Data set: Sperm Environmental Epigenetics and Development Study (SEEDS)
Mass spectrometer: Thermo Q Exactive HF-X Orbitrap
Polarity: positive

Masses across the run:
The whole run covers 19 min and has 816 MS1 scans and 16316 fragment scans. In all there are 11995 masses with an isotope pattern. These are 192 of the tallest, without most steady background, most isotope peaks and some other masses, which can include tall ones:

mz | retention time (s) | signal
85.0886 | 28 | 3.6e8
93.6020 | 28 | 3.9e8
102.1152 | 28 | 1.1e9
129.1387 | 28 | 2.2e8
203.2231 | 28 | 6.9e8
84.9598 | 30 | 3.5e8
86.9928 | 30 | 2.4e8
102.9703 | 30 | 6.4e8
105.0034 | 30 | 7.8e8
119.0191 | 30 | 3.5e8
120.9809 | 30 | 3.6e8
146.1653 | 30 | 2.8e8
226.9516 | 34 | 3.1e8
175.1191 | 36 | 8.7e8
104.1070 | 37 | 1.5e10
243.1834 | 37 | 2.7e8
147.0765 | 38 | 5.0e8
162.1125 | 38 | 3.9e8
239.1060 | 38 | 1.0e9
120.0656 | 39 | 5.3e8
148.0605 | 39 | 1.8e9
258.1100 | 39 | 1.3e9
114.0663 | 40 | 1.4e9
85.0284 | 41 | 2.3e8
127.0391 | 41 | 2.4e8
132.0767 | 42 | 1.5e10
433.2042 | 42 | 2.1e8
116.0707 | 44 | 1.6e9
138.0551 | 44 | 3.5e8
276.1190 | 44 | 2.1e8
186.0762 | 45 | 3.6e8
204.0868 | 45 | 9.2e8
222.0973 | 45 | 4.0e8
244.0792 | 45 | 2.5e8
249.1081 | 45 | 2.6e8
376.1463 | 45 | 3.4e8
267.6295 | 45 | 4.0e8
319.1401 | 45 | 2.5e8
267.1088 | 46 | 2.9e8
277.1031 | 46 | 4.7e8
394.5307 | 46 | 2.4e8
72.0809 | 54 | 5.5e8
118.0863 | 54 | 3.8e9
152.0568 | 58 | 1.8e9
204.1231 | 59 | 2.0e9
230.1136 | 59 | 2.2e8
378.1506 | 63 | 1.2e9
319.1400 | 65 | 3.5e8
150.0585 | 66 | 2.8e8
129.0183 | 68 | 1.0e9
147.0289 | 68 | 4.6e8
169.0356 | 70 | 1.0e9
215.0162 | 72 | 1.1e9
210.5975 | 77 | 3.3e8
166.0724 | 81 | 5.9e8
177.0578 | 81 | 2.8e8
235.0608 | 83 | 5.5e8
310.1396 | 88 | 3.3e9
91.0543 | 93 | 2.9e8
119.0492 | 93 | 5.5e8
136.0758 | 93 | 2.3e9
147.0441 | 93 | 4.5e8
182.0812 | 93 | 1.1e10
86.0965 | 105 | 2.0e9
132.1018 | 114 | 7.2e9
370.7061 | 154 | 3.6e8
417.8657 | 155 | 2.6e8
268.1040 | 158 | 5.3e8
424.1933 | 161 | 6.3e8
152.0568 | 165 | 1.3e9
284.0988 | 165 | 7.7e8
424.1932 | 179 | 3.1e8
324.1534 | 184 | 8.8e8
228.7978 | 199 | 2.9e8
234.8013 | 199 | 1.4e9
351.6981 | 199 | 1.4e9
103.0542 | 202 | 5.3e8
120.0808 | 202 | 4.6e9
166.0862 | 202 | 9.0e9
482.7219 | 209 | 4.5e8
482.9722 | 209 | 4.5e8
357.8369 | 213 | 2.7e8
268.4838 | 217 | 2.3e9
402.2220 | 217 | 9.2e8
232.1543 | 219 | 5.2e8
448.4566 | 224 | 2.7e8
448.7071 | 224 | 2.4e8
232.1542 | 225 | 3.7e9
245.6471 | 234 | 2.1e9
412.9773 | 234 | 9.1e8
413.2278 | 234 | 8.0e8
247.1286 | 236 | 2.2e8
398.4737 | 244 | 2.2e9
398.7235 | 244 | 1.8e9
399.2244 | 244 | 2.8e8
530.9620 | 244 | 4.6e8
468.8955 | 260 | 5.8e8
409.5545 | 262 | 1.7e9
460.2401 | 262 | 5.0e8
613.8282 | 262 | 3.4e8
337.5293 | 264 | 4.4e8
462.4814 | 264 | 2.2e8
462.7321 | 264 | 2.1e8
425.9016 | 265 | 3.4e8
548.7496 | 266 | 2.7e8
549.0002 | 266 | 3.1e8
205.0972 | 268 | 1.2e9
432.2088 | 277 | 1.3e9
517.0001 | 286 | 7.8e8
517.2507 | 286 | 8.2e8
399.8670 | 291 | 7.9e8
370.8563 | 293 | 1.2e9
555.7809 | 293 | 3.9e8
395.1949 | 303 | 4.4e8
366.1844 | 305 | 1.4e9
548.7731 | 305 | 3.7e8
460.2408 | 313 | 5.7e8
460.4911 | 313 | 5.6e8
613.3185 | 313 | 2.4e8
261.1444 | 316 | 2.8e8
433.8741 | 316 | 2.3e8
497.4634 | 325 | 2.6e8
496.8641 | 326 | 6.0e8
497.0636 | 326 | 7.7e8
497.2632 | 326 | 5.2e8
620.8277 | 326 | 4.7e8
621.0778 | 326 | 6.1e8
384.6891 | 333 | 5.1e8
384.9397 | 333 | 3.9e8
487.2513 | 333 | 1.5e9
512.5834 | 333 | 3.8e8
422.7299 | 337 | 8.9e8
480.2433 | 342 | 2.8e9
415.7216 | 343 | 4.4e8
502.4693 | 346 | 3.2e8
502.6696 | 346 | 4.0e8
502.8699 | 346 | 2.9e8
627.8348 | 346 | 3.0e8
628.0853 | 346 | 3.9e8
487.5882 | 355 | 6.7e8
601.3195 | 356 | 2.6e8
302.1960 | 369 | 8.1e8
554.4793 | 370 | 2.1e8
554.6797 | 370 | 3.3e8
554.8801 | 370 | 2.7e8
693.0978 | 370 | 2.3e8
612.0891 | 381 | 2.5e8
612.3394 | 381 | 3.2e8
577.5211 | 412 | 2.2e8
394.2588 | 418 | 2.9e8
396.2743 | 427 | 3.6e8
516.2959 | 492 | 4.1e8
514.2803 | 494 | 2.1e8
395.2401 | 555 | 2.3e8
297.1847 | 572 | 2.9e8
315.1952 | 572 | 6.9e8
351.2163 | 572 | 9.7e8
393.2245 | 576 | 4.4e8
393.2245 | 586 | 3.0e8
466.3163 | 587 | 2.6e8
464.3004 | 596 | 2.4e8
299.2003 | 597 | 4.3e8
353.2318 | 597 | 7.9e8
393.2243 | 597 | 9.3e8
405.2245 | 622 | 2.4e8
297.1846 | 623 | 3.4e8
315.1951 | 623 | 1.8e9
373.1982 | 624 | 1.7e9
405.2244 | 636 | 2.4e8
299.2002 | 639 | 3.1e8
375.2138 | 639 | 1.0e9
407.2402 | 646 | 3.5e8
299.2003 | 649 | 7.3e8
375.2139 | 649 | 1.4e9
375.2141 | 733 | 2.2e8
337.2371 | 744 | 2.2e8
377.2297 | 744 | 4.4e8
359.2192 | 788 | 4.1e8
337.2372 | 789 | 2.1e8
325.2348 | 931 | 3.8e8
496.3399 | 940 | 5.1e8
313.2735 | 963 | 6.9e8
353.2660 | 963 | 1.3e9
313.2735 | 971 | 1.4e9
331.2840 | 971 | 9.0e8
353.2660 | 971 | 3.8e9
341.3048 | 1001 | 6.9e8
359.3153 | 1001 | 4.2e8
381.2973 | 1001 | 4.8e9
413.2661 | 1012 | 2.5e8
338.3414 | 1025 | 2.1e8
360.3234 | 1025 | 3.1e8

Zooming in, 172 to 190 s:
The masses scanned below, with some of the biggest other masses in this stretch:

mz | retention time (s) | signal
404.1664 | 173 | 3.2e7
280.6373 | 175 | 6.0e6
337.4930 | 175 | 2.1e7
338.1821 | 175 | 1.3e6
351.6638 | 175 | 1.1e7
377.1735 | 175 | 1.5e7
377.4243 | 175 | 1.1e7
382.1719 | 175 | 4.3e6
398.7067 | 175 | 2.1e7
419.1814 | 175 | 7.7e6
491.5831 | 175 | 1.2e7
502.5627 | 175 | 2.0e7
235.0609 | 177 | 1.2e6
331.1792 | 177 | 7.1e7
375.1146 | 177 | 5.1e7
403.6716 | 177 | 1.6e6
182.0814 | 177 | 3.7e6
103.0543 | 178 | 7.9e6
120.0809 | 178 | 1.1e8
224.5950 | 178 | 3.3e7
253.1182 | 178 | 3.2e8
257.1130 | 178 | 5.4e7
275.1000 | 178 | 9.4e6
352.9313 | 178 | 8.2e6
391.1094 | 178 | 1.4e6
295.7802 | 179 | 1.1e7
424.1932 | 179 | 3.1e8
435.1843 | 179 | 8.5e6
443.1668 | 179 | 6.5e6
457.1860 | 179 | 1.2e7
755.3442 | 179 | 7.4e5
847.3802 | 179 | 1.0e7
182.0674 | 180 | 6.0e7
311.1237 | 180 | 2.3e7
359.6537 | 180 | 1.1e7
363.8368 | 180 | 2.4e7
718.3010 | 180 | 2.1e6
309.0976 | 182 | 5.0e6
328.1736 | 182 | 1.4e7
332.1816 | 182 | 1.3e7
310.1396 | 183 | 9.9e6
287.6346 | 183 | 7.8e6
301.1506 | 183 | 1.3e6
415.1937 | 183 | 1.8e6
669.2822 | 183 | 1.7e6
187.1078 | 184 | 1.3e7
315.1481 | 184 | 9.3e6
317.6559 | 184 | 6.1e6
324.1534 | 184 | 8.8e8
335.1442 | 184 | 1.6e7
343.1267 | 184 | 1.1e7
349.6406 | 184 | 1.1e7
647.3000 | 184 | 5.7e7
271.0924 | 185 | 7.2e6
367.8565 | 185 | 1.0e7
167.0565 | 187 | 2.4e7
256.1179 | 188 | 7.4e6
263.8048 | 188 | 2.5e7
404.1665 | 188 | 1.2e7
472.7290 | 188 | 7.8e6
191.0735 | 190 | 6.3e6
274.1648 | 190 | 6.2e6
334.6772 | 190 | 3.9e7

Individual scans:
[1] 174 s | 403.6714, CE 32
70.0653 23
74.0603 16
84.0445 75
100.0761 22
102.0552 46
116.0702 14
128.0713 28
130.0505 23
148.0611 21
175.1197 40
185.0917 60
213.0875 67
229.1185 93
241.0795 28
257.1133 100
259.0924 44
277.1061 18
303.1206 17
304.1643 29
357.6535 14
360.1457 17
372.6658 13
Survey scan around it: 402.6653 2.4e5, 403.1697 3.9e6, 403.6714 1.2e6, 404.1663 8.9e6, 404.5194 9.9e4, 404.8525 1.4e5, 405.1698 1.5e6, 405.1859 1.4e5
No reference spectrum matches. No confident formula. By mass alone: 130.0505 C5H8NO3+, 128.0713 C6H10NO2+, 116.0702 C5H10NO2+, 102.0552 C4H8NO2+, 100.0761 C5H10NO+, 84.0445 C4H6NO+, 74.0603 C3H8NO+, 70.0653 C4H8N+. Possible markers: 84.0445 (glutamate or glutamine fragment), 70.0653 (proline immonium). The spectrum may be mixed.

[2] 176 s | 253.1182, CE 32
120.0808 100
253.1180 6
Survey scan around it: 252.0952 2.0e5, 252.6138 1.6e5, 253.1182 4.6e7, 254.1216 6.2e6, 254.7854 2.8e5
[M+H]+ of C12H16N2O4; probably H-Phe-Ser-OH, NC(Cc1ccccc1)C(=O)NC(CO)C(=O)O or a near isomer. Estimated probability 0.79. Likely class: Carboxylic acids and derivatives.
Peak formulas, by exact mass:
- 120.0808 C8H10N+
- 253.1180 precursor

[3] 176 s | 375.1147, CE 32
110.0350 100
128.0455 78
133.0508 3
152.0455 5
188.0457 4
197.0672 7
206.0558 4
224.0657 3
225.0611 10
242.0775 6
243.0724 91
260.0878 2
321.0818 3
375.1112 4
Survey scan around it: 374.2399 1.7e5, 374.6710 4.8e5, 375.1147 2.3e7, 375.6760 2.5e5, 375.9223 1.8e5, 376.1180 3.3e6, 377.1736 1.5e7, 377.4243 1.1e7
Likely Nc1c(C(=O)NC(CC(=O)O)C(=O)O)ncn1C1OC(CO)C(O)C1O (C13H18N4O9, [M+H]+). Estimated probability 0.74. Likely class: Purine nucleosides.
Peak formulas, by exact mass:
- 110.0350 C4H4N3O+
- 128.0455 C4H6N3O2+
- 152.0455 C6H6N3O2+
- 197.0672 C7H9N4O3+
- 242.0775 C9H12N3O5+ (piece *C(=O)c1ncn(C2OC(CO)C(O)C2O)c1N)
- 243.0724 C8H11N4O5+ (piece *n1cnc(C(=O)NC(CC(=O)O)C(=O)O)c1N)
- 375.1112 precursor
Chance of each structure for C13H18N4O9 [M+H]+:
- Nc1c(C(=O)NC(CC(=O)O)C(=O)O)ncn1C1OC(CO)C(O)C1O, p=0.74
- none of these, p=0.26

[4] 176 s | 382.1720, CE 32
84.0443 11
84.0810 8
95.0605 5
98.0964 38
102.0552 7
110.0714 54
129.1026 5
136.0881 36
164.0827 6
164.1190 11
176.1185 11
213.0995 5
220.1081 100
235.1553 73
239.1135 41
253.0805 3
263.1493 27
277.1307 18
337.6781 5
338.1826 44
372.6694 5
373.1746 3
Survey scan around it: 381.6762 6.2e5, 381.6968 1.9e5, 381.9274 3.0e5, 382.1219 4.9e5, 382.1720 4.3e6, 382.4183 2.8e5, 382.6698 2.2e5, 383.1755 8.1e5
Ion formula C15H28NO10+; adduct and structure open. This scan alone may not settle the call.

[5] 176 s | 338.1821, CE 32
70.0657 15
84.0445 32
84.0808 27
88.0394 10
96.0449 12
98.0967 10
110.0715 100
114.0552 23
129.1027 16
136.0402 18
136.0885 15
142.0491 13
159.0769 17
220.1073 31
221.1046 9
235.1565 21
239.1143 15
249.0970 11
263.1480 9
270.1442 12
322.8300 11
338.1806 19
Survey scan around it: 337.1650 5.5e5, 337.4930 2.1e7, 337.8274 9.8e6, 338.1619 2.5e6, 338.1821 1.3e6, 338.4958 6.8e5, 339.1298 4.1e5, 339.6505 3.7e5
Tentative composition C15H24N5O4+. Estimated probability 0.64. The spectrum may be mixed.
Peak formulas, by exact mass:
- 70.0657 C4H8N+
- 84.0445 C4H6NO+
- 84.0808 C5H10N+
- 88.0394 C3H6NO2+
- 96.0449 C5H6NO+
- 98.0967 C6H12N+
- 110.0715 C5H8N3+
- 114.0552 C5H8NO2+
- 129.1027 C6H13N2O+
- 136.0402 C7H6NO2+
- 136.0885 C9H12O+•
- 159.0769 C6H11N2O3+
- 220.1073 C11H14N3O2+
- 239.1143 C10H15N4O3+ (loss of C5H9NO)
- 270.1442 C12H20N3O4+ (loss of C3H4N2)
- 338.1806 precursor

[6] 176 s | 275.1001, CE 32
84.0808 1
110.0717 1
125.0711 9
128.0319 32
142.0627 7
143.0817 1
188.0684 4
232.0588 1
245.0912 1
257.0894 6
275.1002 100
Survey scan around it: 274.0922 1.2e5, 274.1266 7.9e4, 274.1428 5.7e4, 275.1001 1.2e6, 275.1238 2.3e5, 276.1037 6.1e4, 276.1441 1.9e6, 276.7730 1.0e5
Elutes with scan 2, and together they fit one molecule, C12H16N2O4, as [M+H]+ there and [M+Na]+ here. [M+Na]+ of C12H16N2O4; a weak lead is H-Phe-Ser-OH, NC(Cc1ccccc1)C(=O)NC(CO)C(=O)O or something close to it. Estimated probability 0.51. Likely class: Carboxylic acids and derivatives.
Peak formulas, by exact mass:
- 125.0711 C6H9N2O+
- 128.0319 C3H7NNaO3+
- 142.0627 C8H9NNa+
- 188.0684 C9H11NNaO2+ (loss of C3H5NO2)
- 257.0894 C12H14N2NaO3+ (loss of H2O)
- 275.1002 precursor

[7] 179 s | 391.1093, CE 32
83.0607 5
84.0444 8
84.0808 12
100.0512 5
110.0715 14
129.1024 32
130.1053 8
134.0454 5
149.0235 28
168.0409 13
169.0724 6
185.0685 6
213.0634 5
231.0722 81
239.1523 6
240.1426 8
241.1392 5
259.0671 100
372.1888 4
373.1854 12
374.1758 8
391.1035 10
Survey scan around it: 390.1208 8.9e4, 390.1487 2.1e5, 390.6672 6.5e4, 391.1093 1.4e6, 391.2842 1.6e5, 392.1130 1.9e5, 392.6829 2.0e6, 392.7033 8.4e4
C13H19N4O10+; most likely C13H18N4O10 as [M+H]+. No structure assigned. Estimated probability 0.82.
Peak formulas, by exact mass:
- 83.0607 C4H7N2+
- 84.0444 C4H6NO+
- 84.0808 C5H10N+
- 100.0512 C3H6N3O+
- 110.0715 C5H8N3+
- 129.1024 C6H13N2O+
- 134.0454 C4H8NO4+
- 149.0235 C8H5O3+
- 168.0409 C6H6N3O3+
- 169.0724 C6H9N4O2+
- 259.0671 C8H11N4O6+

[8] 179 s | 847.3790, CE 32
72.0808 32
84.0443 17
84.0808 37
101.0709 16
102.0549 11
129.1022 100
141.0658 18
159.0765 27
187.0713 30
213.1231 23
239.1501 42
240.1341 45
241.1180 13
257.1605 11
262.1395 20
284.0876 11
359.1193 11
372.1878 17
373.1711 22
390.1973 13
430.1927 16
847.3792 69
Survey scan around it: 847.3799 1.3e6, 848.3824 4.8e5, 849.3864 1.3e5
C33H55N10O16+; most likely C33H54N10O16 as [M+H]+. No structure assigned. Estimated probability 0.84. Likely class: Carboxylic acids and derivatives.
Peak formulas, by exact mass:
- 72.0808 C4H10N+
- 84.0443 C4H6NO+
- 84.0808 C5H10N+
- 101.0709 C4H9N2O+
- 102.0549 C4H8NO2+
- 129.1022 C6H13N2O+
- 141.0658 C6H9N2O2+
- 159.0765 C6H11N2O3+
- 187.0713 C7H11N2O4+
- 213.1231 C10H17N2O3+
- 240.1341 C11H18N3O3+
- 241.1180 C11H17N2O4+
- 257.1605 C11H21N4O3+
- 262.1395 C10H20N3O5+
- 284.0876 C11H14N3O6+
- 847.3792 precursor

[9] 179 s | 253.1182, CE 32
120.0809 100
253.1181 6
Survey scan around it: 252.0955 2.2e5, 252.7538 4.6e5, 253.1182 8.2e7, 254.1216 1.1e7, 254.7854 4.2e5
[M+H]+ of C12H16N2O4; probably H-Phe-Ser-OH, NC(Cc1ccccc1)C(=O)NC(CO)C(=O)O or a near isomer. Estimated probability 0.79. Likely class: Carboxylic acids and derivatives.
Peak formulas, by exact mass:
- 120.0809 C8H10N+
- 253.1181 precursor

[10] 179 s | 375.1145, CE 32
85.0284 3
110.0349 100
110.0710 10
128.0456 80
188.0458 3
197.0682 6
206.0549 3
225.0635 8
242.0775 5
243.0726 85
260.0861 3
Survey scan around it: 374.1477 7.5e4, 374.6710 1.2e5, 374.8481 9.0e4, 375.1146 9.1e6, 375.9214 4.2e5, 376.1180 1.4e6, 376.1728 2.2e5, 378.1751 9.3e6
Likely Nc1c(C(=O)NC(CC(=O)O)C(=O)O)ncn1C1OC(CO)C(O)C1O (C13H18N4O9, [M+H]+). Estimated probability 0.74. Likely class: Purine nucleosides.
Peak formulas, by exact mass:
- 110.0349 C4H4N3O+
- 110.0710 C5H8N3+
- 128.0456 C4H6N3O2+
- 242.0775 C9H12N3O5+ (piece *C(=O)c1ncn(C2OC(CO)C(O)C2O)c1N)
- 243.0726 C8H11N4O5+ (piece *n1cnc(C(=O)NC(CC(=O)O)C(=O)O)c1N)
Chance of each structure for C13H18N4O9 [M+H]+:
- Nc1c(C(=O)NC(CC(=O)O)C(=O)O)ncn1C1OC(CO)C(O)C1O, p=0.74
- none of these, p=0.26

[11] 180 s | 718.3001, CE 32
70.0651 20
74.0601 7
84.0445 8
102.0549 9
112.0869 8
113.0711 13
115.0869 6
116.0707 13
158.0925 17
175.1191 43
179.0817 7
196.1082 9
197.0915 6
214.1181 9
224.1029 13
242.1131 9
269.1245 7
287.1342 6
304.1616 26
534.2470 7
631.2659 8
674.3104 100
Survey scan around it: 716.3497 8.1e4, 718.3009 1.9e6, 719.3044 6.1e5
C27H44N9O14+; most likely C27H43N9O14 as [M+H]+. No structure assigned. Estimated probability 0.84. Likely class: Polypeptides.
Peak formulas, by exact mass:
- 70.0651 C4H8N+
- 74.0601 C3H8NO+
- 84.0445 C4H6NO+
- 102.0549 C4H8NO2+
- 112.0869 C5H10N3+
- 113.0711 C5H9N2O+
- 115.0869 C5H11N2O+
- 116.0707 C5H10NO2+
- 158.0925 C6H12N3O2+
- 175.1191 C6H15N4O2+
- 179.0817 C9H11N2O2+
- 196.1082 C9H14N3O2+
- 197.0915 C9H13N2O3+
- 214.1181 C9H16N3O3+
- 224.1029 C10H14N3O3+
- 242.1131 C10H16N3O4+
- 269.1245 C11H17N4O4+
- 304.1616 C11H22N5O5+
- 674.3104 C26H44N9O12+ (loss of CO2)

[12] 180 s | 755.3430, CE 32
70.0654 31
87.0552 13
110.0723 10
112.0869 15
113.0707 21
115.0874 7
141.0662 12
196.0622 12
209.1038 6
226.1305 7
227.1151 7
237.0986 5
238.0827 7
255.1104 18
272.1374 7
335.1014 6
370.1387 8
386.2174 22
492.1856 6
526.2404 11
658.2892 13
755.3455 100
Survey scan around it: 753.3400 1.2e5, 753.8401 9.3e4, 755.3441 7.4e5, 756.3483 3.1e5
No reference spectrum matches. No confident formula. By mass alone: 141.0662 C6H9N2O2+, 113.0707 C5H9N2O+, 112.0869 C5H10N3+, 87.0552 C3H7N2O+, 70.0654 C4H8N+. Possible markers: 70.0654 (proline immonium).

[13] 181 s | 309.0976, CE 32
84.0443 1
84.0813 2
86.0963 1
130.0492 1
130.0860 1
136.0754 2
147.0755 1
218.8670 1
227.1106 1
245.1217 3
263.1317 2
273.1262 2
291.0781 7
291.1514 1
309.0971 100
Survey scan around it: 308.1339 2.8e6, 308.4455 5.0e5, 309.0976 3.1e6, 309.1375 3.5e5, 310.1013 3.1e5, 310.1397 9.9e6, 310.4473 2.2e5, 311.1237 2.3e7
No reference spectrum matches. No confident formula. By mass alone: 130.0860 C6H12NO2+, 86.0963 C5H12N+, 84.0813 C5H10N+, 84.0443 C4H6NO+. Possible markers: 86.0963 (leucine or isoleucine immonium), 84.0813 (lysine or pipecolate immonium), 84.0443 (glutamate or glutamine fragment).

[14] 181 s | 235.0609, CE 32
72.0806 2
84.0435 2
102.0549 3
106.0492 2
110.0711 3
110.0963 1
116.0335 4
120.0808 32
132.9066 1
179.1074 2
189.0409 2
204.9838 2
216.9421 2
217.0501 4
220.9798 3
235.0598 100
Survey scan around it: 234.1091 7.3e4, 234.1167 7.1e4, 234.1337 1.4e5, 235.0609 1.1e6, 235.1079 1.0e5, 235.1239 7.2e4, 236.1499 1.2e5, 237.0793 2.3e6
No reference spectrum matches. No confident formula. Precursor loses H2O to 217.0501. By mass alone: 110.0711 C5H8N3+, 102.0549 C4H8NO2+, 72.0806 C4H10N+.

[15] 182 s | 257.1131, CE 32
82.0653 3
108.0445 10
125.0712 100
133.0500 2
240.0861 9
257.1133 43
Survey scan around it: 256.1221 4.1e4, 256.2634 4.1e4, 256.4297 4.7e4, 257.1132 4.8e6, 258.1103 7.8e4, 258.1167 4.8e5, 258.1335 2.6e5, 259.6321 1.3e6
[M+H]+ of C11H16N2O5; best candidate, uncertain: 1-(beta-Ribofuranosyl)-1,4-dihydronicotinamide, NC(=O)C1=CN(C2OC(CO)C(O)C2O)C=CC1. Estimated probability 0.56.
Peak formulas, by exact mass:
- 108.0445 C6H6NO+
- 125.0712 C6H9N2O+
- 240.0861 C11H14NO5+ (loss of NH3)
- 257.1133 precursor
Chance of each structure for C11H16N2O5 [M+H]+:
- 1-(beta-Ribofuranosyl)-1,4-dihydronicotinamide, NC(=O)C1=CN(C2OC(CO)C(O)C2O)C=CC1, p=0.56
- NC(=O)C1=CN(C2(O)COC(CO)C2O)C=CC1, p=0.03
- none of these, p=0.41

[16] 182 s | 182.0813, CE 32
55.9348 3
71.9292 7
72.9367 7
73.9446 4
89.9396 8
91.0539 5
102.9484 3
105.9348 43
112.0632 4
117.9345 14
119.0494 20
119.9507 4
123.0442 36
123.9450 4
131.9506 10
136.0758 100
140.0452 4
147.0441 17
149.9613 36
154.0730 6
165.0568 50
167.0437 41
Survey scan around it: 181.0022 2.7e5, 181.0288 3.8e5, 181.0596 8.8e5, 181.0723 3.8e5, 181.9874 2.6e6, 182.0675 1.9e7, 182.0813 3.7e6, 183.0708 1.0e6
Best structure, with high confidence: Tyrosine, NC(Cc1ccc(O)cc1)C(=O)O (C9H11NO3, [M+H]+). The spectrum may be mixed.

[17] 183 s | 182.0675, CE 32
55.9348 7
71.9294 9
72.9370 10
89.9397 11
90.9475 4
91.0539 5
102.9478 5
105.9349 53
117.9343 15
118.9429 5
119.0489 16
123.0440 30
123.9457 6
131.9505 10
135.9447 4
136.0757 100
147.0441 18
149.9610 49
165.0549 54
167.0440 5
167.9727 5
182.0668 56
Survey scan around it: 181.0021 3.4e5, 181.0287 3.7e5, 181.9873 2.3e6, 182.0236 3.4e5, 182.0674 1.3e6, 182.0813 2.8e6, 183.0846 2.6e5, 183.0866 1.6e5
Ion formula C6H8N5O2+; adduct and structure open. This scan alone may not settle the call. Much of the strong signal is not assigned to this ion. The spectrum may be mixed.

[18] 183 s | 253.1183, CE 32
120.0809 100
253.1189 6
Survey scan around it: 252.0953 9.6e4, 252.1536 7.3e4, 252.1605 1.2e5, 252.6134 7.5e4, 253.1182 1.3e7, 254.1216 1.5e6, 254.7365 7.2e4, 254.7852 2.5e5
[M+H]+ of C12H16N2O4; probably H-Phe-Ser-OH, NC(Cc1ccccc1)C(=O)NC(CO)C(=O)O or a near isomer. Estimated probability 0.79. Likely class: Carboxylic acids and derivatives.
Peak formulas, by exact mass:
- 120.0809 C8H10N+
- 253.1189 precursor

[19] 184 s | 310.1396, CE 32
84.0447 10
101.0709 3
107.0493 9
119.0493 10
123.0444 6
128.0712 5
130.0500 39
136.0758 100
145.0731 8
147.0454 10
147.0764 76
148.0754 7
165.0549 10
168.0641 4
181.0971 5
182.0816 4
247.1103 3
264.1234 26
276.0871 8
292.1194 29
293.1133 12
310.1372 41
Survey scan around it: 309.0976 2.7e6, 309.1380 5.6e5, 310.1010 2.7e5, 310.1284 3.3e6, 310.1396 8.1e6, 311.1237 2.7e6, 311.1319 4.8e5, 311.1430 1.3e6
[M+H]+ of C14H19N3O5; probably tyrosylglutamine, NC(=O)CCC(NC(=O)C(N)Cc1ccc(O)cc1)C(=O)O or a near isomer. Estimated probability 0.75. Likely class: Carboxylic acids and derivatives.
Peak formulas, by exact mass:
- 84.0447 C4H6NO+
- 107.0493 C7H7O+
- 119.0493 C8H7O+
- 123.0444 C7H7O2+
- 128.0712 C6H10NO2+
- 130.0500 C5H8NO3+
- 136.0758 C8H10NO+
- 147.0764 C5H11N2O3+
- 148.0754 C9H10NO+
- 165.0549 C9H9O3+
- 181.0971 C9H13N2O2+
- 293.1133 C14H17N2O5+ (loss of NH3)
- 310.1372 precursor

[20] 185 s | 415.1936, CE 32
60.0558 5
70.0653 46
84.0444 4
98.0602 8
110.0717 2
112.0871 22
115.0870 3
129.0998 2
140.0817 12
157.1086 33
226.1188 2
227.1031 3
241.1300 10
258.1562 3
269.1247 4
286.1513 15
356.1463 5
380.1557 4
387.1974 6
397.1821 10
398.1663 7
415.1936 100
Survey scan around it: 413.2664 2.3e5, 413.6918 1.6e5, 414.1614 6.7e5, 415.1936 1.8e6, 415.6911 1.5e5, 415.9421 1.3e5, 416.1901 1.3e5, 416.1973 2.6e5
C16H27N6O7+; most likely C16H26N6O7 as [M+H]+. No structure assigned. Estimated probability 0.77.
Peak formulas, by exact mass:
- 70.0653 C4H8N+
- 84.0444 C4H6NO+
- 98.0602 C5H8NO+
- 110.0717 C5H8N3+
- 112.0871 C5H10N3+
- 115.0870 C5H11N2O+
- 140.0817 C6H10N3O+
- 157.1086 C6H13N4O+
- 226.1188 C10H16N3O3+
- 227.1031 C10H15N2O4+
- 241.1300 C10H17N4O3+
- 258.1562 C10H20N5O3+
- 269.1247 C11H17N4O4+
- 286.1513 C11H20N5O4+
- 356.1463 C15H22N3O7+ (loss of CH5N3)
- 380.1557 C16H22N5O6+ (loss of H2O + NH3)
- 397.1821 C16H25N6O6+ (loss of H2O)
- 398.1663 C16H24N5O7+ (loss of NH3)
- 415.1936 precursor

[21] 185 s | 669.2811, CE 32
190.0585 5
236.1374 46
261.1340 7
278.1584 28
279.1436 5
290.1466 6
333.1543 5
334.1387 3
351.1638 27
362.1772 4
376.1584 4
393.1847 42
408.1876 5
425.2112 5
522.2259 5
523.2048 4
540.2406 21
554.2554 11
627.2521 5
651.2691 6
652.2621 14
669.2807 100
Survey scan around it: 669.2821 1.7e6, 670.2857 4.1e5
C25H42N8NaO12+; most likely C25H42N8O12 as [M+Na]+. No structure assigned. Estimated probability 0.83.
Peak formulas, by exact mass:
- 190.0585 C7H9N3NaO2+
- 236.1374 C10H19N3NaO2+
- 290.1466 C10H20N5O5+
- 651.2691 C25H40N8NaO11+ (loss of H2O)
- 669.2807 precursor

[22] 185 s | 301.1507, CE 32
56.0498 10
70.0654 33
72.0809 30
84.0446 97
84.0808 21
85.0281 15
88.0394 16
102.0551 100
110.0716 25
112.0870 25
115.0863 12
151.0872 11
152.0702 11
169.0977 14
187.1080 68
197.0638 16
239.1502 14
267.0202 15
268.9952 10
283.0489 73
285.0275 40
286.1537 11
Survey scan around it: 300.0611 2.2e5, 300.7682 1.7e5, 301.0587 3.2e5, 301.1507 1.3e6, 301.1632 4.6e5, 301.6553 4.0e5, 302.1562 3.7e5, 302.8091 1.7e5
Tentative composition C12H21N4O5+. Estimated probability 0.59. The spectrum may be mixed.
Peak formulas, by exact mass:
- 56.0498 C3H6N+
- 70.0654 C4H8N+
- 72.0809 C4H10N+
- 84.0446 C4H6NO+
- 84.0808 C5H10N+
- 85.0281 C4H5O2+
- 88.0394 C3H6NO2+
- 102.0551 C4H8NO2+
- 110.0716 C5H8N3+
- 112.0870 C5H10N3+
- 115.0863 C5H11N2O+
- 151.0872 C8H11N2O+
- 152.0702 C8H10NO2+
- 169.0977 C8H13N2O2+
- 187.1080 C8H15N2O3+
- 239.1502 C11H19N4O2+ (loss of CH2O3)
Chance of each structure for C12H20N4O5 [M+H]+:
- Gln-Pro-Gly, NC(=O)CCC(N)C(=O)N1CCCC1C(=O)NCC(=O)O, p=0.10
- none of these, p=0.90

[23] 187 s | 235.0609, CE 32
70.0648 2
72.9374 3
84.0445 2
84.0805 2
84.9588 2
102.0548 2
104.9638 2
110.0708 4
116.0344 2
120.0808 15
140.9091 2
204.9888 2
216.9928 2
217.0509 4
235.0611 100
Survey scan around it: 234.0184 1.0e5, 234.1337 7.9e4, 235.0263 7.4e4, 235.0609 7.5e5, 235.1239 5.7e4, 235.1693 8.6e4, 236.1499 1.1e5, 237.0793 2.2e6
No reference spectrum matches. No confident formula. Precursor loses H2O to 217.0509. By mass alone: 116.0344 C4H6NO3+, 102.0548 C4H8NO2+, 84.0445 C4H6NO+, 70.0648 C4H8N+. Possible markers: 70.0648 (proline immonium).

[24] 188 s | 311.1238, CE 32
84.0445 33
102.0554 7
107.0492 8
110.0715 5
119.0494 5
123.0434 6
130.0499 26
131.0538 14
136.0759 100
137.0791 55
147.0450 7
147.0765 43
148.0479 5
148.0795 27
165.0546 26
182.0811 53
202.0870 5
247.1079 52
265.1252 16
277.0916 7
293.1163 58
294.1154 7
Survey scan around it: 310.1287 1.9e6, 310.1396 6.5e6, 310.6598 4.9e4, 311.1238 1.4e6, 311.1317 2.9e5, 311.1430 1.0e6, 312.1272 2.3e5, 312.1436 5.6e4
[M+H]+ of C14H18N2O6; a weak lead is alpha-Glutamyl-Tyrosine, NC(CCC(=O)O)C(=O)NC(Cc1ccc(O)cc1)C(=O)O or something close to it. Estimated probability 0.69. Likely class: Carboxylic acids and derivatives.
Peak formulas, by exact mass:
- 84.0445 C4H6NO+
- 102.0554 C4H8NO2+
- 107.0492 C7H7O+
- 119.0494 C8H7O+
- 123.0434 C7H7O2+
- 130.0499 C5H8NO3+
- 136.0759 C8H10NO+
- 147.0450 C9H7O2+
- 147.0765 C5H11N2O3+
- 165.0546 C9H9O3+
- 182.0811 C9H12NO3+
- 202.0870 C12H12NO2+
- 247.1079 C13H15N2O3+ (loss of CH2O2 + H2O)

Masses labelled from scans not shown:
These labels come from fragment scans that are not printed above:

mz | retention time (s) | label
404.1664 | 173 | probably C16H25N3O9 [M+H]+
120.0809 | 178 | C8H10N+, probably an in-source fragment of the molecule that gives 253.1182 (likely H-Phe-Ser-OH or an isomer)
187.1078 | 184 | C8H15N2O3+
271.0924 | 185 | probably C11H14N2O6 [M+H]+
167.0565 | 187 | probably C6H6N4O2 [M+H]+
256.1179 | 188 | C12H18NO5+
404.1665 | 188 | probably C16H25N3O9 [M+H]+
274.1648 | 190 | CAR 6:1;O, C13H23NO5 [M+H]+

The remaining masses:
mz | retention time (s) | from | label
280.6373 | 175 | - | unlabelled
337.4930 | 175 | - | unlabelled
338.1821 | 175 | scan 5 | tentatively C15H24N5O4+ (the spectrum may be mixed)
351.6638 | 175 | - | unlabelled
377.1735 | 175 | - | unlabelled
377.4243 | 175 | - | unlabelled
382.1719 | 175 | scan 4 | probably C15H28NO10+
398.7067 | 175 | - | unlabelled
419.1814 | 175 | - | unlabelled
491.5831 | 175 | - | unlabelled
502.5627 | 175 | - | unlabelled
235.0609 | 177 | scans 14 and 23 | unlabelled
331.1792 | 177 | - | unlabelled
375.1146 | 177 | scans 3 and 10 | likely Nc1c(C(=O)NC(CC(=O)O)C(=O)O)ncn1C1OC(CO)C(O)C1O, C13H18N4O9 [M+H]+
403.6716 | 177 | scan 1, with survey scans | probably an isotope peak of 403.1697
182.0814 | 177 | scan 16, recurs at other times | likely Tyrosine, C9H11NO3 [M+H]+ (the spectrum may be mixed) (perhaps background, or a peak's tail)
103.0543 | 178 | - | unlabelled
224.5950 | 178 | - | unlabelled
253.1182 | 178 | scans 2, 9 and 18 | likely H-Phe-Ser-OH or an isomer, C12H16N2O4 [M+H]+
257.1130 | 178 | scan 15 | tentatively 1-(beta-Ribofuranosyl)-1,4-dihydronicotinamide, C11H16N2O5 [M+H]+
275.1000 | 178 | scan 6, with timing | probably [M+Na]+ of the molecule that gives 253.1182 (likely H-Phe-Ser-OH or an isomer)
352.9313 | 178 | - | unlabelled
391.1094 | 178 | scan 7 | probably C13H18N4O10 [M+H]+
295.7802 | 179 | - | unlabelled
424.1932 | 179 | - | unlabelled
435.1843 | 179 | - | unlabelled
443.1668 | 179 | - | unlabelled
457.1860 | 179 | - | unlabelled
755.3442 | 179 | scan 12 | unlabelled
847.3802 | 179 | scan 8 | probably C33H54N10O16 [M+H]+
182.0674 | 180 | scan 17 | probably C6H8N5O2+ (the spectrum may be mixed)
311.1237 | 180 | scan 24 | tentatively alpha-Glutamyl-Tyrosine or an isomer, C14H18N2O6 [M+H]+
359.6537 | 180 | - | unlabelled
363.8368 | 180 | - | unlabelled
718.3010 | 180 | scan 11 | probably C27H43N9O14 [M+H]+
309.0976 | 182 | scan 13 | unlabelled
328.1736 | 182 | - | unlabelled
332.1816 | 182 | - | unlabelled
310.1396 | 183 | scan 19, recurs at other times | likely tyrosylglutamine or an isomer, C14H19N3O5 [M+H]+ (perhaps background, or a peak's tail)
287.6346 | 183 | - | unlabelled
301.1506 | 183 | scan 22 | tentatively C12H21N4O5+ (the spectrum may be mixed)
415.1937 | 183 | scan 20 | probably C16H26N6O7 [M+H]+
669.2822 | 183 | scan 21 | probably C25H42N8O12 [M+Na]+
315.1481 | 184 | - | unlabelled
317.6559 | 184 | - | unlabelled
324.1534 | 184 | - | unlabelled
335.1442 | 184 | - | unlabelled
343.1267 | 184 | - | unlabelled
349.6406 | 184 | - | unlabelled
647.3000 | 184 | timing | probably [M+H]+ of the molecule that gives 669.2822 (C25H42N8O12)
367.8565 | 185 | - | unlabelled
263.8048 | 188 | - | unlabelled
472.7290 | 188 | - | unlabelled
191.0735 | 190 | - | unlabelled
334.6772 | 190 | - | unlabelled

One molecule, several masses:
- At 178 s, 3 masses probably come from one molecule, likely H-Phe-Ser-OH or an isomer (C12H16N2O4): 253.1182 [M+H]+, 275.1000 [M+Na]+ and 120.0809 fragment.
- At 183 s, 2 masses probably come from one molecule, C25H42N8O12: 669.2822 [M+Na]+ and 647.3000 [M+H]+.